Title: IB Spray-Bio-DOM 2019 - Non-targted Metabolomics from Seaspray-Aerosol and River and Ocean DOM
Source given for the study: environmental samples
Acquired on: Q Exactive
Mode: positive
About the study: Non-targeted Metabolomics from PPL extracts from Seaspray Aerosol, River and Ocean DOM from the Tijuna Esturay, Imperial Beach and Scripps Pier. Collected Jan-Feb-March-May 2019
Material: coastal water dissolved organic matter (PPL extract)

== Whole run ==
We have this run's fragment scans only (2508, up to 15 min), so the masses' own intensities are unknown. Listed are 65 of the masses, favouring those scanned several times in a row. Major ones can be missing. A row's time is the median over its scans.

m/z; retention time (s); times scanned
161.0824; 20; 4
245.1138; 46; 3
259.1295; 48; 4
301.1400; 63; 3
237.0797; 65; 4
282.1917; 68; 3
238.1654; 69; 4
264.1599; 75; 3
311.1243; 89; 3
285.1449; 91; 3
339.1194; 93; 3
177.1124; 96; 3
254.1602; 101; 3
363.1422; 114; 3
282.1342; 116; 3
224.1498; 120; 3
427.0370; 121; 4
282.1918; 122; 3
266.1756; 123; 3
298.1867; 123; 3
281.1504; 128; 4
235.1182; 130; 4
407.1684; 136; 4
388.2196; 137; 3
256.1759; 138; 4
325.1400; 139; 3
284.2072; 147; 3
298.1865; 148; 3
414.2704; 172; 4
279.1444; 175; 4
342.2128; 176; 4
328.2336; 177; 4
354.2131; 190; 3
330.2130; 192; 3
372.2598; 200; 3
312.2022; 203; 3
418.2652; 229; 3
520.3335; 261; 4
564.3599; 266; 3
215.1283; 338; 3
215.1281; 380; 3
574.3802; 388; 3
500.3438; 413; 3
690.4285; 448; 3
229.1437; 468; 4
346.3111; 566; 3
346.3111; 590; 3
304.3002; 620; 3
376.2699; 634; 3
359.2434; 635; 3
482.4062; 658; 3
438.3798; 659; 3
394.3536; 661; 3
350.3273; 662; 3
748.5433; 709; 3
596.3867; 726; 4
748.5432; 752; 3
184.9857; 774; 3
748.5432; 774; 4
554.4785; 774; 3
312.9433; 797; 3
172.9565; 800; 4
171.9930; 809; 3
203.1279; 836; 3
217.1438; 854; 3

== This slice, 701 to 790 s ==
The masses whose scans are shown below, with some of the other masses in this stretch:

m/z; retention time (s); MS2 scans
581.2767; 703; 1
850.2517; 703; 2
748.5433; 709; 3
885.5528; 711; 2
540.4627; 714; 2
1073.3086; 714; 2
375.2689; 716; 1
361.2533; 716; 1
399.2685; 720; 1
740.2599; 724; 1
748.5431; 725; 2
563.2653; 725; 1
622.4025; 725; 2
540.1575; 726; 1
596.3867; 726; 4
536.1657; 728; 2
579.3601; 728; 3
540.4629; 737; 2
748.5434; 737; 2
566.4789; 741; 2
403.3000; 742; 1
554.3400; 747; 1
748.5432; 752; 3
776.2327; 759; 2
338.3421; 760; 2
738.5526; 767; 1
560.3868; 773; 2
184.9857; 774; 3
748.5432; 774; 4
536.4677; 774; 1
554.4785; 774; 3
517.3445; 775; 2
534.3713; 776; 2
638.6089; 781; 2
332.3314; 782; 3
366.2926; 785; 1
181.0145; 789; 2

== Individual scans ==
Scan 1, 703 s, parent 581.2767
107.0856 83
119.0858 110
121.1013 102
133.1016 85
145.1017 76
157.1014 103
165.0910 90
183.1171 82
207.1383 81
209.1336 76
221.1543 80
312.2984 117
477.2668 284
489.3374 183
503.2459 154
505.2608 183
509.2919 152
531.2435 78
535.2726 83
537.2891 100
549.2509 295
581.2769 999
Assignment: Mass differences fit CH4O to 549.2509. C34H37N4O5+; most likely C34H36N4O5 as [M+H]+. No structure assigned. This scan alone may not settle the call.
Structure candidates for C34H36N4O5 [M+H]+, most likely first:
  C=CC1=C(C)c2cc3nc(c4c5[nH]c(cc6[nH]c(cc1n2)C(C)C6CC)c(C)c5C(=O)OC4=O)C(CCC(=O)OC)C3C, p=20%
  other, p=80%

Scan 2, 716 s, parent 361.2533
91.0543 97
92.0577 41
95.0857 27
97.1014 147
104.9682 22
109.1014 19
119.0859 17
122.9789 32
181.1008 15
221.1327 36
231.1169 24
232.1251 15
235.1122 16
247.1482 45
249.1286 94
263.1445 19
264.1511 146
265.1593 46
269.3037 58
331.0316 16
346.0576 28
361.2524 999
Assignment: By mass alone: 119.0859 C9H11+, 109.1014 C8H13+, 97.1014 C7H13+, 95.0857 C7H11+, 91.0543 C7H7+. Candidate ion formulas, none certain: C26H33O+ 0.32. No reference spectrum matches.

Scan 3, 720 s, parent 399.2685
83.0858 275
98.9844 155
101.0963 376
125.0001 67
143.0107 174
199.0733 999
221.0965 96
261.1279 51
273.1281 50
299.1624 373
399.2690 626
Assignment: By mass alone: 101.0963 C6H13O+, 83.0858 C6H11+. Formula: undetermined. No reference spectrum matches.

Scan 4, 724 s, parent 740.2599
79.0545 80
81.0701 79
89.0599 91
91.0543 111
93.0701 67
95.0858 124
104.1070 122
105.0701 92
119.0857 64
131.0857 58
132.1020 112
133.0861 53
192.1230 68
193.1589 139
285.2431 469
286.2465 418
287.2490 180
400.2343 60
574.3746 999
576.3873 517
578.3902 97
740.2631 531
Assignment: By mass alone: 132.1020 C6H14NO2+, 105.0701 C8H9+, 104.1070 C5H14NO+, 95.0858 C7H11+, 91.0543 C7H7+. Formula: undetermined. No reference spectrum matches.

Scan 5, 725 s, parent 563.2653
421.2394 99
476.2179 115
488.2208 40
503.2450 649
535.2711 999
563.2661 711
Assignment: Mass differences fit CO to 535.2711, C2H4O2 to 503.2450. Peaks explained: 535.2711 C33H35N4O3+, 503.2450 C32H31N4O2+. Tentative composition C34H35N4O4+. Likely class: Tetrapyrroles and derivatives.
Structure candidates for C34H34N4O4 [M+H]+, most likely first:
  C=CC1=C(C)c2cc3[nH]c(cc4nc(cc5[nH]c(cc1n2)c(C)c5CCC(=O)O)C(CCOC=O)=C4C)c(C)c3C=C, p=20%
  other, p=80%

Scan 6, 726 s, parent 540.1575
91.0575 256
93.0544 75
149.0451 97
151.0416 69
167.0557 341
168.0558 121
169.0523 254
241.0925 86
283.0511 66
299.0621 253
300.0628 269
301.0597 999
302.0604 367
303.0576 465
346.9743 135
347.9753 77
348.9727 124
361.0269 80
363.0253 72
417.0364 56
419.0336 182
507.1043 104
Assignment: By mass alone: 168.0558 C10H6N3+, 149.0451 C5H9O5+, 93.0544 C3H9O3+. Formula: undetermined. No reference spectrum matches.

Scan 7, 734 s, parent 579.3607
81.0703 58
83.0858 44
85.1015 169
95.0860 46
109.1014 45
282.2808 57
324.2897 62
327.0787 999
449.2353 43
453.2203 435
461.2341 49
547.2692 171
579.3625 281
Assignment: Tentative composition C36H52O4P+. Likely class: Organic phosphoric acids and derivatives.

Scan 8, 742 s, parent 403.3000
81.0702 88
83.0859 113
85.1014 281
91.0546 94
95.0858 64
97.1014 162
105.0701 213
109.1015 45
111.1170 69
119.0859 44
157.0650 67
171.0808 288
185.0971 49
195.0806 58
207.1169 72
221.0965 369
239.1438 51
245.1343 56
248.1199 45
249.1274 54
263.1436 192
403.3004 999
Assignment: Tentative composition C29H39O+.

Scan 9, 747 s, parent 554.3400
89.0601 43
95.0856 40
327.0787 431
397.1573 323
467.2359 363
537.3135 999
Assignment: Mass differences fit NH3 to 537.3135. Assigned product ions: 537.3135 C33H46O4P+, 467.2359 C28H36O4P+, 397.1573 C23H26O4P+, 327.0787 C18H16O4P+, 95.0856 C7H11+. Tentative composition C33H49NO4P+.
Structure candidates for C33H45O4P [M+NH4]+, most likely first:
  tris[4-(2-methylbutan-2-yl)phenyl] phosphate, CCC(C)(C)c1ccc(OP(=O)(Oc2ccc(C(C)(C)CC)cc2)Oc2ccc(C(C)(C)CC)cc2)cc1, p=46%
  tris(4-pentylphenyl) phosphate, CCCCCc1ccc(OP(=O)(Oc2ccc(CCCCC)cc2)Oc2ccc(CCCCC)cc2)cc1, p=5%
  other, p=49%

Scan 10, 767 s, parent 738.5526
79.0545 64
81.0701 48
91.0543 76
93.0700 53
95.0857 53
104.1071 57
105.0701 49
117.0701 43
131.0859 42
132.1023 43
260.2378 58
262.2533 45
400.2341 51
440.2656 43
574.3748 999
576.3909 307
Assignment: The ion is C42H76NO9+. This scan alone may not settle the call. Much of the strong signal is not assigned to this ion.

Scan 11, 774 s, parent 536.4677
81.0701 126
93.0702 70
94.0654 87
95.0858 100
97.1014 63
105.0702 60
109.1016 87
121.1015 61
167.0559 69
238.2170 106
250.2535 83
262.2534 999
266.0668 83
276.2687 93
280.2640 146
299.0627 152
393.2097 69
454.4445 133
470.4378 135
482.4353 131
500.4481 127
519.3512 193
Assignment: Mass differences fit 3 H2O to 482.4353. Probably Cer 33:3;O3, C33H61NO4, as [M+H]+.

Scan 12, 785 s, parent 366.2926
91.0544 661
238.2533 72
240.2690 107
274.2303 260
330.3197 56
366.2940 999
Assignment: Peaks explained: 274.2303 C16H33ClN+, 240.2690 C16H34N+, 238.2533 C16H32N+, 91.0544 C7H7+. C23H41ClN+; most likely C23H41ClN as [M]+. No structure assigned. Likely class: Benzene and substituted derivatives.
Structure candidates for C23H41ClN [M]+, most likely first:
  CCCCCCCCCCCCCC(Cl)[N+](C)(C)Cc1ccccc1 (in silico), p=11%
  CCCCCCCCCCCCC(Cl)C[N+](C)(C)Cc1ccccc1 (in silico), p=4%
  other, p=85%

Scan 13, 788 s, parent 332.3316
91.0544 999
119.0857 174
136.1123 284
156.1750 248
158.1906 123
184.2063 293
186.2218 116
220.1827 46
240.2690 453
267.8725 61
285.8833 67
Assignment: By mass alone: 158.1906 C10H24N+, 156.1750 C10H22N+, 136.1123 C9H14N+, 119.0857 C9H11+, 91.0544 C7H7+. Candidate ion formulas, none certain: C23H42N+ 0.70. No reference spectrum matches.

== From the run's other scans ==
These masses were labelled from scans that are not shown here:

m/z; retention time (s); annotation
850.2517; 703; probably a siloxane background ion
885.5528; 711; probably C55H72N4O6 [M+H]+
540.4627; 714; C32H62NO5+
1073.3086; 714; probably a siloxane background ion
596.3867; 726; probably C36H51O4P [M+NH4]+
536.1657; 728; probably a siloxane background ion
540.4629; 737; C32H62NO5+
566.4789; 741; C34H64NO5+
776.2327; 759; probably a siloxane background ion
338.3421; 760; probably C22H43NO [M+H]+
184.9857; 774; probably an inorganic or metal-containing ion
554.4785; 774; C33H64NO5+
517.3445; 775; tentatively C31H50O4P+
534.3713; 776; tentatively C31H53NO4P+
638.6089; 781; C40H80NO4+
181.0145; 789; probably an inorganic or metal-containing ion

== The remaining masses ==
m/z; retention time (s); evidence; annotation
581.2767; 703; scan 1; probably C34H36N4O5 [M+H]+
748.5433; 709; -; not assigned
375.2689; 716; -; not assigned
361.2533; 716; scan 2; not assigned
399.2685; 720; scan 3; not assigned
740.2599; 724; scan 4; not assigned
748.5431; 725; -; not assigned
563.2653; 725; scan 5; tentatively C34H35N4O4+
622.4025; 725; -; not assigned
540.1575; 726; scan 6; not assigned
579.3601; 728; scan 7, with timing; probably [M+H]+ of the molecule that gives 596.3867 (C36H51O4P)
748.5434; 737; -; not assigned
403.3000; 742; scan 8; tentatively C29H39O+
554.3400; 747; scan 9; tentatively C33H49NO4P+
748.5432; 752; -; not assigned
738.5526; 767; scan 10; probably C42H76NO9+ (the spectrum may be mixed)
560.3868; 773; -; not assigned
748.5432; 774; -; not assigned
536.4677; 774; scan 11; likely Cer 33:3;O3, C33H61NO4 [M+H]+
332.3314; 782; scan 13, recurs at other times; not assigned (perhaps background, or a peak's tail)
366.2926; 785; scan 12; probably C23H41ClN [M]+

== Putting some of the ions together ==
- At 726 s, 2 masses probably come from one molecule, C36H51O4P: 596.3867 [M+NH4]+ and 579.3601 [M+H]+.